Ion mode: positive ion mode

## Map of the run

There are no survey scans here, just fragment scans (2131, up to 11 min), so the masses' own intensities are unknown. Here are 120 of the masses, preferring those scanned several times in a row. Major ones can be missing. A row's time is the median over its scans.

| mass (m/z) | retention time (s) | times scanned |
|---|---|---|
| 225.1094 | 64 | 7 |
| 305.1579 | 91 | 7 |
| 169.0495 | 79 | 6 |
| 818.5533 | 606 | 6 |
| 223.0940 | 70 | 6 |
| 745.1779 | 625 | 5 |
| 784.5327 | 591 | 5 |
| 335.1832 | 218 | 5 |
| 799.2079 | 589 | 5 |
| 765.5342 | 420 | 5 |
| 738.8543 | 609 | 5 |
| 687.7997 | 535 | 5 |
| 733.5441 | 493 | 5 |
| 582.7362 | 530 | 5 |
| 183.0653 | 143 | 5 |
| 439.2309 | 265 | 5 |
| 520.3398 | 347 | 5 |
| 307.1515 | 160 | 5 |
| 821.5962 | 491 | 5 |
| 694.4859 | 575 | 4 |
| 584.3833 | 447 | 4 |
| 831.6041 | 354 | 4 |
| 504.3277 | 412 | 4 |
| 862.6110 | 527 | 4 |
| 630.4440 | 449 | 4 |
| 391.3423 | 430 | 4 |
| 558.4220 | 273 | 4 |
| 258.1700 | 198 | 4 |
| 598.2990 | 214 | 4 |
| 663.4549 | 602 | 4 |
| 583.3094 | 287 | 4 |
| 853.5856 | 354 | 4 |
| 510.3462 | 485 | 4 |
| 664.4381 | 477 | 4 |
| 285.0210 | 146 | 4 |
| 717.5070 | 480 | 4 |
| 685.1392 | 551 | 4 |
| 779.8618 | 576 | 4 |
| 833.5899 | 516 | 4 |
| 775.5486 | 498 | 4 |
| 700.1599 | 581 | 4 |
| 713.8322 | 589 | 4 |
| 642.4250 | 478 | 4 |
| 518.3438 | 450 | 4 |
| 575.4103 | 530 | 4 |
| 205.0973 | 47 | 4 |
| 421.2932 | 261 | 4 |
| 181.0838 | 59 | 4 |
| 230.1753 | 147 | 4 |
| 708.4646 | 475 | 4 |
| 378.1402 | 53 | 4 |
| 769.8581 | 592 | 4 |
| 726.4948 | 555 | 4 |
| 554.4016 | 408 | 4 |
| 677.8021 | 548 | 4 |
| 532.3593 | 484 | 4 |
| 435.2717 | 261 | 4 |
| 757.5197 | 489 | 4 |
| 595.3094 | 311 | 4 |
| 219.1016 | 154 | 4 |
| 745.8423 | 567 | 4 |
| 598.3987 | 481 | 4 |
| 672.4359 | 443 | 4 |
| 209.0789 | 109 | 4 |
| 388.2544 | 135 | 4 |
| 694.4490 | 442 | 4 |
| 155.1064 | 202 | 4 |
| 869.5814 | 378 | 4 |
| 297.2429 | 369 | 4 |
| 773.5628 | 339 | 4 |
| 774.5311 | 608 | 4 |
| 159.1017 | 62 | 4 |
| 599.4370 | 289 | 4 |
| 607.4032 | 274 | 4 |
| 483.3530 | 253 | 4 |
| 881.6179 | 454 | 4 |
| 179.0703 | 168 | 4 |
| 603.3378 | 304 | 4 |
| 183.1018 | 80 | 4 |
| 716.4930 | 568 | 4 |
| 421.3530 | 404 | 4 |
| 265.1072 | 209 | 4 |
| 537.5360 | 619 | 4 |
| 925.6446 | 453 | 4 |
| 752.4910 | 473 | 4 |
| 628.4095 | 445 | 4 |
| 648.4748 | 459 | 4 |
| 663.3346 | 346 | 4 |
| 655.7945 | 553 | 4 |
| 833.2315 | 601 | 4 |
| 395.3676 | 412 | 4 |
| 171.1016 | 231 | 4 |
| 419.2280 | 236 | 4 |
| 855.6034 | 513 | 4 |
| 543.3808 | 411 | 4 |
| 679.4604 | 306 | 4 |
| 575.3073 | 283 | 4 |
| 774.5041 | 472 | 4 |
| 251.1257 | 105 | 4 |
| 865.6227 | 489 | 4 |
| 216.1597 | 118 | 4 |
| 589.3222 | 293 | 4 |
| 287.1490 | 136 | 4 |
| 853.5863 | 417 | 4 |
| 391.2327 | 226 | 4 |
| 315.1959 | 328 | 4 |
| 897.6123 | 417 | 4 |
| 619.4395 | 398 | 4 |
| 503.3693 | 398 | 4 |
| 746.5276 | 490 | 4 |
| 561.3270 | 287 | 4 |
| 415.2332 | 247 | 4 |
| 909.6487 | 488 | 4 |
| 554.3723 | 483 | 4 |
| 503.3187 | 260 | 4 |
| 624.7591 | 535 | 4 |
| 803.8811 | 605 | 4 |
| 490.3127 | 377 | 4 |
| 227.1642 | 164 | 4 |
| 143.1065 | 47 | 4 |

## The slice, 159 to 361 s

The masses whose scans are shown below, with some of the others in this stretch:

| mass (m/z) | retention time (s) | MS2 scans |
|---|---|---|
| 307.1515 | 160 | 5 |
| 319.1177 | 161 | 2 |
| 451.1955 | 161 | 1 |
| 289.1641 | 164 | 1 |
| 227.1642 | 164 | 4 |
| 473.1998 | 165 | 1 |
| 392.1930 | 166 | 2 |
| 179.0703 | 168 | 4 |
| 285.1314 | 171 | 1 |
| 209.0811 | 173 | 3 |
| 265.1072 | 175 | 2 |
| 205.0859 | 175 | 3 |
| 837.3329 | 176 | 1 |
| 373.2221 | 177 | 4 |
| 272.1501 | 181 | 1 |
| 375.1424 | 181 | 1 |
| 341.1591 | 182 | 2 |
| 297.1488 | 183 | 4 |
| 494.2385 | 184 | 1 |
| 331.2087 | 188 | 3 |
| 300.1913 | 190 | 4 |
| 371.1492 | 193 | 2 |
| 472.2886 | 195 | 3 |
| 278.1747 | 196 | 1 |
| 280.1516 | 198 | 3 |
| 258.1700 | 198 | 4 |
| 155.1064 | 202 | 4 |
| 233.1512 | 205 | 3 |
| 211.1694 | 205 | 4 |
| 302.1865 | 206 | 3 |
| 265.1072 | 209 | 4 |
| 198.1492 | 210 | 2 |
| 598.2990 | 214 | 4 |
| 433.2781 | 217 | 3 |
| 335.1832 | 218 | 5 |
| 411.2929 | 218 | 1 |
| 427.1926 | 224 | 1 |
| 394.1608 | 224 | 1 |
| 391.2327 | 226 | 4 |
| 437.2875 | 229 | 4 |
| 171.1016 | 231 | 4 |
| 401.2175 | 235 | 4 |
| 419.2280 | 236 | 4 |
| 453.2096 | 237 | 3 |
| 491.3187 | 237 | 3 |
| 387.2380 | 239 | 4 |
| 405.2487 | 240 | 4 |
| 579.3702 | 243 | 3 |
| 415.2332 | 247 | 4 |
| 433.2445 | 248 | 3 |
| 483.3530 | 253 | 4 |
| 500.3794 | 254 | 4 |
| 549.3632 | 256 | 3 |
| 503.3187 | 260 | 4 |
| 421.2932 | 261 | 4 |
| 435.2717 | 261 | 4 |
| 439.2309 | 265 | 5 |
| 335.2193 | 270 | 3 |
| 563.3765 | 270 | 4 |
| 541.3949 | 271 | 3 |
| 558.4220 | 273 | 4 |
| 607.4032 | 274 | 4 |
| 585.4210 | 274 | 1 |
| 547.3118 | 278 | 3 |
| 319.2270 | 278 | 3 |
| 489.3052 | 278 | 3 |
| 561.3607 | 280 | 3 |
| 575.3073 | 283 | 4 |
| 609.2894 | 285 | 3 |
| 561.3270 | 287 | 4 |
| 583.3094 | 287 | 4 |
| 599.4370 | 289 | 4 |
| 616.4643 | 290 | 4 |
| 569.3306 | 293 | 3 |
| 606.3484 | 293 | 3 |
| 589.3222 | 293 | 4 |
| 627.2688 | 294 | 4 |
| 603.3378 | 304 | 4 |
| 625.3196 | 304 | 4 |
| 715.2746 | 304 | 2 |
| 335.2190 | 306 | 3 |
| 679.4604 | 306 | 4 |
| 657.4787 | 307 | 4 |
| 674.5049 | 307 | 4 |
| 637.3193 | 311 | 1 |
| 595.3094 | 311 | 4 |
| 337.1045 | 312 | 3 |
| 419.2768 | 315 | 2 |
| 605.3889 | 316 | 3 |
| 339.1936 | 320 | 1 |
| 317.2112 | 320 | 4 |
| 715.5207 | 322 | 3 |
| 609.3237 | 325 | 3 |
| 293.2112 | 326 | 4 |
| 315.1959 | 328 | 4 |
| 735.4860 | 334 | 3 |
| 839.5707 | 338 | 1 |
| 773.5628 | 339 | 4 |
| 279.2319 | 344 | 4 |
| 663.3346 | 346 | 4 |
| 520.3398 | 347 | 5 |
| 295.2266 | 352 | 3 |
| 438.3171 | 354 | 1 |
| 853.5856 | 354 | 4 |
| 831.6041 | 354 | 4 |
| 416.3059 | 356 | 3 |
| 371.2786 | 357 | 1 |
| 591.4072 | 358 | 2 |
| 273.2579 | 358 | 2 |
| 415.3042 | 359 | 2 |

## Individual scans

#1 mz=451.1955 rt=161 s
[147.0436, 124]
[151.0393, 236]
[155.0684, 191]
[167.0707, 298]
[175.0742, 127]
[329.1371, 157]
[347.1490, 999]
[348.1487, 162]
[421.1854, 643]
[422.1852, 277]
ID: Neutral losses: CH2O to 421.1854. Fragments with one fitting formula: 167.0707 C9H11O3+. No confident formula. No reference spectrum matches.

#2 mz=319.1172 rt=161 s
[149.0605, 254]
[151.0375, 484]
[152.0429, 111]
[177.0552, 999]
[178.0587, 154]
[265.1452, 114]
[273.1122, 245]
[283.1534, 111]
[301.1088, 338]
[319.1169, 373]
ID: Ion C17H19O6+, likely [M+H]+ of C17H18O6; structure open.
Fragment ions:
149.0605 = C9H9O2+ (loss of C8H10O4)
177.0552 = C10H9O3+ (loss of C7H10O3)
273.1122 = C16H17O4+ (loss of CH2O2)
319.1169 = C17H19O6+ precursor

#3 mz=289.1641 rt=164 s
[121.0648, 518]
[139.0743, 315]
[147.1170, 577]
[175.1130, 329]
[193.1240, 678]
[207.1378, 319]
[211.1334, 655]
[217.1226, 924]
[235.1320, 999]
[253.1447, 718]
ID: Ion C14H25O6+, likely [M+H]+ of C14H24O6; structure open.
Fragment ions:
121.0648 = C8H9O+
139.0743 = C8H11O2+ (loss of C6H14O4)
147.1170 = C11H15+
207.1378 = C13H19O2+
211.1334 = C12H19O3+ (loss of C2H6O3)
217.1226 = C14H17O2+
235.1320 = C14H19O3+ (loss of 3 H2O)
Candidates for C14H24O6 [M+H]+, with the chance of each:
0.30 3,10-dihydroxy-4,9-dimethyldodec-6-enedioic acid, CC(CC=CCC(C)C(O)CC(=O)O)C(O)CC(=O)O
0.70 not listed

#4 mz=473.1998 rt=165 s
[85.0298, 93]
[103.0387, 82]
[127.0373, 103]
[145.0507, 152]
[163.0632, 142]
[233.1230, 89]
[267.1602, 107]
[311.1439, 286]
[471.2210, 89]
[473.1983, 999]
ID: Fragments with one fitting formula: 145.0507 C7H5N4+, 103.0387 C4H7O3+. No confident formula. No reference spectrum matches.

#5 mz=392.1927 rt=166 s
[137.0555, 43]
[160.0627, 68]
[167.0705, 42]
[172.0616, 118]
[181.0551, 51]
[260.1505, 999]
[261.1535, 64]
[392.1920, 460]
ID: Ion C18H26N5O5+, likely [M+H]+ of C18H25N5O5; structure open. Class: Purine nucleosides.
Fragment ions:
137.0555 = C3H9N2O4+
167.0705 = C9H11O3+
172.0616 = C8H6N5+
260.1505 = C13H18N5O+ (loss of C5H8O4)
392.1920 = C18H26N5O5+ precursor
Candidates for C18H25N5O5 [M+H]+, with the chance of each:
0.19 CCCCCC(O)c1cnc2c3ncn(C4OC(CO)C(O)C4O)c3ncn12 (in silico)
0.12 CCCCCC(O)C#Cc1nc(N)c2ncn(C3OC(CO)C(O)C3O)c2n1
0.69 not listed

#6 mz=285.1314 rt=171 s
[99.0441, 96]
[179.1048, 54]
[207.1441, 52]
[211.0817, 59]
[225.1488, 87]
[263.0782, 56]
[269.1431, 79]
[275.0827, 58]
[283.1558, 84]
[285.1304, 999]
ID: Ion formula C12H22NaO6+; adduct and structure open. Another ion of the same compound would help confirm this.

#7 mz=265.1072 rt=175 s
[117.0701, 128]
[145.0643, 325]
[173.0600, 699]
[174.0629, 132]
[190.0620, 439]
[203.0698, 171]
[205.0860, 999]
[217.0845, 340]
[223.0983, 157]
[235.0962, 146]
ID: Ion formula C14H17O5+; adduct and structure open.
Fragment ions:
117.0701 = C9H9+ (loss of C5H8O5)
145.0643 = C10H9O+ (loss of C4H8O4)
173.0600 = C11H9O2+ (loss of C3H8O3)
190.0620 = C11H10O3+•
203.0698 = C12H11O3+ (loss of C2H6O2)
205.0860 = C12H13O3+ (loss of C2H4O2)
235.0962 = C13H15O4+ (loss of CH2O)

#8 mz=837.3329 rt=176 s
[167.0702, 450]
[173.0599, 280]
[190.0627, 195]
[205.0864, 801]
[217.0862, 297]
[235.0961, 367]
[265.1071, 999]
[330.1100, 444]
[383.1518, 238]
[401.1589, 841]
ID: Ion formula C44H53O16+; adduct and structure open.
Fragment ions:
167.0702 = C9H11O3+
173.0599 = C11H9O2+
190.0627 = C11H10O3+•
205.0864 = C12H13O3+
217.0862 = C13H13O3+
235.0961 = C13H15O4+
265.1071 = C14H17O5+
330.1100 = C18H18O6+•
401.1589 = C22H25O7+

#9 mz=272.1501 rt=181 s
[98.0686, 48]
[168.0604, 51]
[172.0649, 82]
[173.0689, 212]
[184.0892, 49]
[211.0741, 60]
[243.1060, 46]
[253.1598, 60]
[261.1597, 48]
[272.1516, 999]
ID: Tentative composition C14H18N5O+. A better scan would help confirm this.

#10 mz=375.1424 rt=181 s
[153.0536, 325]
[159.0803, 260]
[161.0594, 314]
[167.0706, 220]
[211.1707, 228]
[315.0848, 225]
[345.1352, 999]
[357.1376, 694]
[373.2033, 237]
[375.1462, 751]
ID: Fragments with one fitting formula: 167.0706 C9H11O3+. No confident formula. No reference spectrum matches.

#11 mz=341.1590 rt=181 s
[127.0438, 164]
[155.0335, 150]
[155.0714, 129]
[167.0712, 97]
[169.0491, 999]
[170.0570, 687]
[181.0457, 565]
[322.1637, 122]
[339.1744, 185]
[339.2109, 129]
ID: Tentative composition C17H25O7+.
Fragment ions:
155.0335 = C7H7O4+ (loss of C10H18O3)
169.0491 = C8H9O4+ (loss of C9H16O3)
170.0570 = C8H10O4+•

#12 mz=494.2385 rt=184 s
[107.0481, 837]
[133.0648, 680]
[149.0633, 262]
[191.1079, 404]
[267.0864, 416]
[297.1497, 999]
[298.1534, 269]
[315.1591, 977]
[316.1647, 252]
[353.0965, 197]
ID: [M+NH4]+ of C25H32O9; a weak lead is O=C(CCc1ccc(O)cc1)CC(CCc1ccc(O)cc1)OC1OC(CO)C(O)C(O)C1O or something close to it. A better scan would help confirm this.
Fragment ions:
107.0481 = C7H7O+
133.0648 = C9H9O+
267.0864 = C13H15O6+
297.1497 = C19H21O3+ (loss of C6H15NO6)
315.1591 = C19H23O4+ (loss of C6H13NO5)
Candidates for C25H32O9 [M+NH4]+, with the chance of each:
0.39 O=C(CCc1ccc(O)cc1)CC(CCc1ccc(O)cc1)OC1OC(CO)C(O)C(O)C1O
0.06 O=C(CCc1ccc(O)cc1)CC(CCc1ccc(O)cc1)OCC1OC(O)C(O)C(O)C1O
0.03 O=C(CCc1ccc(O)cc1)CC(CCc1ccc(O)cc1)C1(O)OC(CO)C(O)C(O)C1O
0.52 not listed

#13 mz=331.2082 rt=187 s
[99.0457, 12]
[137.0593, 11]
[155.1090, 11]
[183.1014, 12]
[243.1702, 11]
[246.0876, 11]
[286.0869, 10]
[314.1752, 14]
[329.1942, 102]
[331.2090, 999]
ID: No confident formula. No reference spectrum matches.

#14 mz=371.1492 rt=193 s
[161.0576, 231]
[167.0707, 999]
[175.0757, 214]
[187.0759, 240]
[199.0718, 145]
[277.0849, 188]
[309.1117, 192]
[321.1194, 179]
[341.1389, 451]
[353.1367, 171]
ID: Ion formula C21H23O6+; adduct and structure open.
Fragment ions:
167.0707 = C9H11O3+
175.0757 = C11H11O2+ (loss of C10H12O4)
187.0759 = C12H11O2+ (loss of C9H12O4)
277.0849 = C18H13O3+
309.1117 = C19H17O4+ (loss of C2H6O2)
341.1389 = C20H21O5+ (loss of CH2O)
353.1367 = C21H21O5+ (loss of H2O)

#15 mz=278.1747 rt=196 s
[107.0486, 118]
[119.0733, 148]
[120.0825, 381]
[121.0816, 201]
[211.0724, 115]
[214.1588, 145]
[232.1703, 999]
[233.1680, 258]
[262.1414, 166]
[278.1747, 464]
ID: Ion formula C16H24NO3+; adduct and structure open.
Fragment ions:
107.0486 = C7H7O+ (loss of C9H17NO2)
119.0733 = C8H9N+•
214.1588 = C15H20N+ (loss of CH2O2 + H2O)
232.1703 = C15H22NO+ (loss of CH2O2)
278.1747 = C16H24NO3+ precursor

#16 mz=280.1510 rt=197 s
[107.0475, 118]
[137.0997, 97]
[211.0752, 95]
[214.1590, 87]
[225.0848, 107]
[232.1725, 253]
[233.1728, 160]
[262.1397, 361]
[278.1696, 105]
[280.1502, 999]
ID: Tentative composition C13H23NNaO4+. A better scan would help confirm this.

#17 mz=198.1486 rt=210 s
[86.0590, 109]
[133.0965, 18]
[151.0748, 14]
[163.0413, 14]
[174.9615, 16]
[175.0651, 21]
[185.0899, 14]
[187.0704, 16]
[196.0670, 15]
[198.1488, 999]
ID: Tentative composition C11H20NO2+.

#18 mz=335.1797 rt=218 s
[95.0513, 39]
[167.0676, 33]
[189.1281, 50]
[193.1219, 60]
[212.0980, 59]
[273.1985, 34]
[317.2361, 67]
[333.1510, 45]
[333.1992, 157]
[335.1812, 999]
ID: No confident formula. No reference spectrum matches.

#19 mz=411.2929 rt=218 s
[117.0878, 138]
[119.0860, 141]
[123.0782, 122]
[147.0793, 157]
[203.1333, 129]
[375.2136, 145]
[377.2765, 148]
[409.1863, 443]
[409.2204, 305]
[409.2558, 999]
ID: Fragments with one fitting formula: 119.0860 C9H11+. No confident formula. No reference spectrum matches.

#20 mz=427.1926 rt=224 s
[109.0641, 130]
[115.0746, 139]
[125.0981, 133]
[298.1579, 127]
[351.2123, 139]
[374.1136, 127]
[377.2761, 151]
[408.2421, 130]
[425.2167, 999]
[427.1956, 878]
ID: Tentative composition C19H32NaO9+. Another ion of the same compound would help confirm this.

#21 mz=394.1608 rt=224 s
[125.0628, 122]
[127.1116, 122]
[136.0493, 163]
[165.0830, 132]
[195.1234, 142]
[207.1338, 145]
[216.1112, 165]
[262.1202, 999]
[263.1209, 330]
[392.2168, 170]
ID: Tentative composition C18H24N3O7+. A better scan would help confirm this.
Fragment ions:
127.1116 = C8H15O+
195.1234 = C8H19O5+ (loss of C10H5N3O2)
207.1338 = C8H19N2O4+ (loss of C10H5NO3)
262.1202 = C15H18O4+•

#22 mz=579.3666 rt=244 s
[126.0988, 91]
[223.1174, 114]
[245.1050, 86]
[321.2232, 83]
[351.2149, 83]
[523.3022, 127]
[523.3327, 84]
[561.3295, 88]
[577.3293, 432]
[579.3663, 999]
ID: Neutral losses: C4H8 to 523.3022. No confident formula. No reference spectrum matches.

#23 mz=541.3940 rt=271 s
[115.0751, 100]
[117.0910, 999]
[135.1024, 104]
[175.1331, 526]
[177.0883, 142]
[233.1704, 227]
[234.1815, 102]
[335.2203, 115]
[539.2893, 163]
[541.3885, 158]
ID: [M+H]+ of C27H56O10, probably PPG (9), CC(O)COC(C)COC(C)COC(C)COC(C)COC(C)COC(C)COC(C)COC(C)CO. Class: Organooxygen compounds.
Fragment ions:
115.0751 = C6H11O2+
117.0910 = C6H13O2+
135.1024 = C6H15O3+
175.1331 = C9H19O3+
541.3885 = C27H57O10+ precursor
Candidates for C27H56O10 [M+H]+, with the chance of each:
0.83 PPG (9), CC(O)COC(C)COC(C)COC(C)COC(C)COC(C)COC(C)COC(C)COC(C)CO
0.17 not listed

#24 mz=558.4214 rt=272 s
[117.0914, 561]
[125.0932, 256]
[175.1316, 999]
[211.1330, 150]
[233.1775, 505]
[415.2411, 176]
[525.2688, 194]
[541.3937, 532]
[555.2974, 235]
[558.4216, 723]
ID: Appears at about the same time as scan 23, and the two masses fit one molecule, C27H56O10, as [M+H]+ there and [M+NH4]+ here. That would make the ion C27H60NO10+.

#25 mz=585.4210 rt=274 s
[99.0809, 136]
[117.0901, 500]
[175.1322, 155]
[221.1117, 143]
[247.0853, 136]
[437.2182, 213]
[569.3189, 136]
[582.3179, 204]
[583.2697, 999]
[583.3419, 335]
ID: Tentative composition C29H61O11+. A better scan would help confirm this. Some main peaks are unassigned, so the spectrum may be mixed.

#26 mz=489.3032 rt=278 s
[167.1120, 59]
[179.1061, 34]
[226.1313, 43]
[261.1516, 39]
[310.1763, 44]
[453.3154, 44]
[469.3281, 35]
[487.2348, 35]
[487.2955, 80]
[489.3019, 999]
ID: Tentative composition C23H46NaO9+. Another ion of the same compound would help confirm this.

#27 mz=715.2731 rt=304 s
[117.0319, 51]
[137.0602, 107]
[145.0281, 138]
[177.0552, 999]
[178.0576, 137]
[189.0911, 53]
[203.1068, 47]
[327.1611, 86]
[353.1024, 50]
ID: [M+H]+ of C40H42O12, probably COc1cc(C=CC(=O)OCC(Cc2ccc(O)c(OC)c2)C(COC(=O)C=Cc2ccc(O)c(OC)c2)Cc2ccc(O)c(OC)c2)ccc1O.
Fragment ions:
137.0602 = C8H9O2+
145.0281 = C9H5O2+
177.0552 = C10H9O3+ feruloyl acylium
189.0911 = C12H13O2+
203.1068 = C13H15O2+
353.1024 = C20H17O6+
Candidates for C40H42O12 [M+H]+, with the chance of each:
0.71 COc1cc(C=CC(=O)OCC(Cc2ccc(O)c(OC)c2)C(COC(=O)C=Cc2ccc(O)c(OC)c2)Cc2ccc(O)c(OC)c2)ccc1O
0.04 COc1ccc(C=CC(=O)OCC(Cc2ccc(O)c(OC)c2)C(COC(=O)C=Cc2ccc(O)c(OC)c2)Cc2ccc(O)c(OC)c2)cc1O
0.25 not listed

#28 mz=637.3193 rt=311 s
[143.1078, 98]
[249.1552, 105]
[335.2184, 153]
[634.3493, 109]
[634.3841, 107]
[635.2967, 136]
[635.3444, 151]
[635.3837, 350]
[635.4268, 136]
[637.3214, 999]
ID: No confident formula. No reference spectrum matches.

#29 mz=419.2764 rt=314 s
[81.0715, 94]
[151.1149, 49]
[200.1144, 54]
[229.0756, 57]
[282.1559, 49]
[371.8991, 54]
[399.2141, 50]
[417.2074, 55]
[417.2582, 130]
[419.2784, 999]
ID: No confident formula. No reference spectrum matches.

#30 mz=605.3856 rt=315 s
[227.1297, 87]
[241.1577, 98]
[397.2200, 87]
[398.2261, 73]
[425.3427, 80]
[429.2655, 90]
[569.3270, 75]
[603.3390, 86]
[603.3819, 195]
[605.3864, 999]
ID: Tentative composition C29H58NaO11+. Another ion of the same compound would help confirm this.

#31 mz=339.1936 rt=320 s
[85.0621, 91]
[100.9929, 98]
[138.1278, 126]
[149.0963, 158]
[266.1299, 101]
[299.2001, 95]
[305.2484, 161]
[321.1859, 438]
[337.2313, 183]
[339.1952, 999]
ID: Fragments with one fitting formula: 149.0963 C10H13O+, 138.1278 C9H16N+. No confident formula. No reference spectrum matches.

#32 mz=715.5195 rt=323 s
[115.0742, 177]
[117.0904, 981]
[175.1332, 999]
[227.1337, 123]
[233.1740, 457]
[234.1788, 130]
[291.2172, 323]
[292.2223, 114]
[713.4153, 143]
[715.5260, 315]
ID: [M+H]+ of C36H74O13, probably PPG (12), CC(O)COC(C)COC(C)COC(C)COC(C)COC(C)COC(C)COC(C)COC(C)COC(C)COC(C)COC(C)CO. Class: Organooxygen compounds. A better scan would help confirm this.
Fragment ions:
117.0904 = C6H13O2+
175.1332 = C9H19O3+
233.1740 = C12H25O4+
291.2172 = C15H31O5+
715.5260 = C36H75O13+ precursor
Candidates for C36H74O13 [M+H]+, with the chance of each:
0.78 PPG (12), CC(O)COC(C)COC(C)COC(C)COC(C)COC(C)COC(C)COC(C)COC(C)COC(C)COC(C)COC(C)CO
0.22 not listed

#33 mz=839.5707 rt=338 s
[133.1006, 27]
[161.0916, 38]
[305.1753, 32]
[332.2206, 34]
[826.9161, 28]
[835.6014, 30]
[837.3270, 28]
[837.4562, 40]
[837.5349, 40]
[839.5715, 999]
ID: Tentative composition C41H84NaO15+. Another ion of the same compound would help confirm this.

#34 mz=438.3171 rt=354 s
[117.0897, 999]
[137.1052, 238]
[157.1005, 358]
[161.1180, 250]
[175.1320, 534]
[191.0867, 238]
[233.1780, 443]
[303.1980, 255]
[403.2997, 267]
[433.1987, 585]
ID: Fragments with one fitting formula: 157.1005 C12H13+. No confident formula. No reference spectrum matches.

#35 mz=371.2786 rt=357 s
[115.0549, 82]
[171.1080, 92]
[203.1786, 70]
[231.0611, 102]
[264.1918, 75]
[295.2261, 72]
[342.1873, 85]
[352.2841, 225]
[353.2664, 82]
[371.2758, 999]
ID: Fragments with one fitting formula: 115.0549 C9H7+. No confident formula. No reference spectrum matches.

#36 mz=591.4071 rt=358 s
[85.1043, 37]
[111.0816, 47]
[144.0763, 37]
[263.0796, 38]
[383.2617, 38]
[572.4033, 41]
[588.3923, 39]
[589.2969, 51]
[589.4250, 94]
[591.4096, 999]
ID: Tentative composition C29H60NaO10+. Another ion of the same compound would help confirm this.

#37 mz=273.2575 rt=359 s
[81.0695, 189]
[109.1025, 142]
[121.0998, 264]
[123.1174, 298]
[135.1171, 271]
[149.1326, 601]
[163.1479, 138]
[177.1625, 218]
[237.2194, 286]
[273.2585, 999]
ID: Ion formula C20H33+; adduct and structure open.

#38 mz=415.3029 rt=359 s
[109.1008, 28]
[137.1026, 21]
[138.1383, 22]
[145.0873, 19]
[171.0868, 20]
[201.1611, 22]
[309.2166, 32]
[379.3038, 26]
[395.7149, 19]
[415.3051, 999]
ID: Tentative composition C21H44NaO6+. Another ion of the same compound would help confirm this.

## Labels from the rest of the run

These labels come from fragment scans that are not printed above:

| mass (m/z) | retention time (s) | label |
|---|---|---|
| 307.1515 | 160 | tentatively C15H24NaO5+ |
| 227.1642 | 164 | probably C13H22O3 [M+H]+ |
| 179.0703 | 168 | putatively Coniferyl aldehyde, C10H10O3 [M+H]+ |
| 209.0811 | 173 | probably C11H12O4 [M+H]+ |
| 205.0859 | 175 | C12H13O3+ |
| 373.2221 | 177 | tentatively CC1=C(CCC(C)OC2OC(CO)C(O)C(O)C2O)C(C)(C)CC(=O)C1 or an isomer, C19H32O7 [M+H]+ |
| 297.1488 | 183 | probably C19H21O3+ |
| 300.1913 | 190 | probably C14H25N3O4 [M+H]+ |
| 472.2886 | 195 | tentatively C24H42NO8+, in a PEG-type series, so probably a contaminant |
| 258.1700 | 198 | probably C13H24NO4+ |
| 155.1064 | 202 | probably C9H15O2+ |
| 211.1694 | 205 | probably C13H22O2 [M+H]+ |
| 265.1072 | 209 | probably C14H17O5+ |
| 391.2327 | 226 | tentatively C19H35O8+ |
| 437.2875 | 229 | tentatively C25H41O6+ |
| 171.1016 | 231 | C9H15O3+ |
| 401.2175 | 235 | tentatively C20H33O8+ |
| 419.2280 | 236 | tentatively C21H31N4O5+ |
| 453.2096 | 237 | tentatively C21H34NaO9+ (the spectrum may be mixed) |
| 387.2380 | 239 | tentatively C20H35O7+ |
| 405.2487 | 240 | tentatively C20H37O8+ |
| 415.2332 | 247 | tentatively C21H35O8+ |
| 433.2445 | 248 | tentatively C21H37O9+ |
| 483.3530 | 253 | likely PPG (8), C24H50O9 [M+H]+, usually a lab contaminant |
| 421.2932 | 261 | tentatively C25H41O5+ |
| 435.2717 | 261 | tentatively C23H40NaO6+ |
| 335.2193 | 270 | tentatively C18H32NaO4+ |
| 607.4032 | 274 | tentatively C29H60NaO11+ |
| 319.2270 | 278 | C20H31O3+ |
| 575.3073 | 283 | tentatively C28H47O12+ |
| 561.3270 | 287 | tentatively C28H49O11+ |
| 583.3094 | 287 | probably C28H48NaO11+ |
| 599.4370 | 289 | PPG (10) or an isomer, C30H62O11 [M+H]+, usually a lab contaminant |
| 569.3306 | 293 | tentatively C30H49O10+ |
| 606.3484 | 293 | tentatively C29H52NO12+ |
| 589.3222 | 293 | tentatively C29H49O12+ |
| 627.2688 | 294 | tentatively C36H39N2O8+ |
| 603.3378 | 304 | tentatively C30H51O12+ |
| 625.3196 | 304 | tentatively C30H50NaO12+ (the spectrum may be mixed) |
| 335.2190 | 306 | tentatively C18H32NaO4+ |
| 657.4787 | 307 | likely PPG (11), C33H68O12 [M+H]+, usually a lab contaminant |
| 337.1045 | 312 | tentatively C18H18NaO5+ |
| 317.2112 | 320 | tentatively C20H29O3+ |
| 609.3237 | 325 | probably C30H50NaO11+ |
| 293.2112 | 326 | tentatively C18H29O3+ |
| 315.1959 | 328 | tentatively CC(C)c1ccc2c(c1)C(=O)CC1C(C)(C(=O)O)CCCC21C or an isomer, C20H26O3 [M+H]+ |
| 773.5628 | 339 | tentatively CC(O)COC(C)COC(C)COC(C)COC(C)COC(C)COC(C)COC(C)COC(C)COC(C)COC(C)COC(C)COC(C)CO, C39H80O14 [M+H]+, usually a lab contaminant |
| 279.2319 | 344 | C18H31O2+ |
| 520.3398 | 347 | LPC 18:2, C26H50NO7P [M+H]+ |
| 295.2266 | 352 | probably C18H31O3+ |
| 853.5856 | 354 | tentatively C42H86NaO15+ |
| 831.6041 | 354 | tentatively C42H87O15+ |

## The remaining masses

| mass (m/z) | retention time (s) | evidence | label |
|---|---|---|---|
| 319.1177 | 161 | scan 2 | probably C17H18O6 [M+H]+ |
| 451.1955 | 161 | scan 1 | no label |
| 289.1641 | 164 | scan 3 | probably C14H24O6 [M+H]+ |
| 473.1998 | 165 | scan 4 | no label |
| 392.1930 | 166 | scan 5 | probably C18H25N5O5 [M+H]+ |
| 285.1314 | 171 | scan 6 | probably C12H22NaO6+ |
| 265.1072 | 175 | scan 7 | C14H17O5+ |
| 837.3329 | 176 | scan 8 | C44H53O16+ |
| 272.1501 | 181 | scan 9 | tentatively C14H18N5O+ |
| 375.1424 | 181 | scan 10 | no label |
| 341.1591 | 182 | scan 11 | tentatively C17H25O7+ |
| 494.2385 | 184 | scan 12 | tentatively O=C(CCc1ccc(O)cc1)CC(CCc1ccc(O)cc1)OC1OC(CO)C(O)C(O)C1O or an isomer, C25H32O9 [M+NH4]+ |
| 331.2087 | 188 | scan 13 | no label |
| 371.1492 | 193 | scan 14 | C21H23O6+ |
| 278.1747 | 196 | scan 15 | C16H24NO3+ |
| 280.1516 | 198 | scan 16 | tentatively C13H23NNaO4+ |
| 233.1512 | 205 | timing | probably [M+Na]+ of the molecule that gives 211.1694 (C13H22O2) |
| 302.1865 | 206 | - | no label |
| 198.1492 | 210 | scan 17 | tentatively C11H20NO2+ |
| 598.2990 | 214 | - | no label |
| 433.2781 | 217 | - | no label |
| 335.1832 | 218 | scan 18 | no label |
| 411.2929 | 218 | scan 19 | no label |
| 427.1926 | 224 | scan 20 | tentatively C19H32NaO9+ |
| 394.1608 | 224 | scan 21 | tentatively C18H24N3O7+ |
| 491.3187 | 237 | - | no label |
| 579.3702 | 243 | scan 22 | no label |
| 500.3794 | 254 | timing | probably [M+NH4]+ of the molecule that gives 483.3530 (likely PPG (8)), usually a lab contaminant |
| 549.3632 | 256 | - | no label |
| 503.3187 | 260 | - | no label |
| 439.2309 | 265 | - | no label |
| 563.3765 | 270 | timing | probably [M+Na]+ of the molecule that gives 541.3949 (likely PPG (9)), usually a lab contaminant |
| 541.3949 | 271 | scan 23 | likely PPG (9), C27H56O10 [M+H]+, usually a lab contaminant |
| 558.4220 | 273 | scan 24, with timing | probably [M+NH4]+ of the molecule that gives 541.3949 (likely PPG (9)), usually a lab contaminant |
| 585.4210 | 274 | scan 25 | tentatively C29H61O11+ (the spectrum may be mixed) |
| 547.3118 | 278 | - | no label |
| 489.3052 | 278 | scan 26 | tentatively C23H46NaO9+ |
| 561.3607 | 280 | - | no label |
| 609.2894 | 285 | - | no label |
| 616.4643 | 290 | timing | probably [M+NH4]+ of the molecule that gives 599.4370 (PPG (10) or an isomer), usually a lab contaminant |
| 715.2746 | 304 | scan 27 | likely COc1cc(C=CC(=O)OCC(Cc2ccc(O)c(OC)c2)C(COC(=O)C=Cc2ccc(O)c(OC)c2)Cc2ccc(O)c(OC)c2)ccc1O, C40H42O12 [M+H]+ |
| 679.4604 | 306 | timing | probably [M+Na]+ of the molecule that gives 657.4787 (likely PPG (11)), usually a lab contaminant |
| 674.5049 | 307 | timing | probably [M+NH4]+ of the molecule that gives 657.4787 (likely PPG (11)), usually a lab contaminant |
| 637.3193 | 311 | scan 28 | no label |
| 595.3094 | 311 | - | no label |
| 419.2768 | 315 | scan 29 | no label |
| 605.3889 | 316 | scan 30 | tentatively C29H58NaO11+ |
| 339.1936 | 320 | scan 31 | no label |
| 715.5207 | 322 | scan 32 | likely PPG (12), C36H74O13 [M+H]+, usually a lab contaminant |
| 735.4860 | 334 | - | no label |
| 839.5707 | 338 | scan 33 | tentatively C41H84NaO15+ |
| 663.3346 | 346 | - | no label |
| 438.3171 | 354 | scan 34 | no label |
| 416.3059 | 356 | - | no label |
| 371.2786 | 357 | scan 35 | no label |
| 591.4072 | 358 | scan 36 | tentatively C29H60NaO10+ |
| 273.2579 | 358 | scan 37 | probably C20H33+ |
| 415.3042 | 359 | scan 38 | tentatively C21H44NaO6+ |

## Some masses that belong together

- At 205 s, 2 masses probably come from one molecule, C13H22O2: 211.1694 [M+H]+ and 233.1512 [M+Na]+.
- At 253 s, 2 masses probably come from one molecule, likely PPG (8) (C24H50O9), usually a lab contaminant: 483.3530 [M+H]+ and 500.3794 [M+NH4]+.
- At 271 s, 3 masses probably come from one molecule, likely PPG (9) (C27H56O10), usually a lab contaminant: 541.3949 [M+H]+, 563.3765 [M+Na]+ and 558.4220 [M+NH4]+.
- At 289 s, 2 masses probably come from one molecule, PPG (10) or an isomer (C30H62O11), usually a lab contaminant: 599.4370 [M+H]+ and 616.4643 [M+NH4]+.
- At 307 s, 3 masses probably come from one molecule, likely PPG (11) (C33H68O12), usually a lab contaminant: 657.4787 [M+H]+, 679.4604 [M+Na]+ and 674.5049 [M+NH4]+.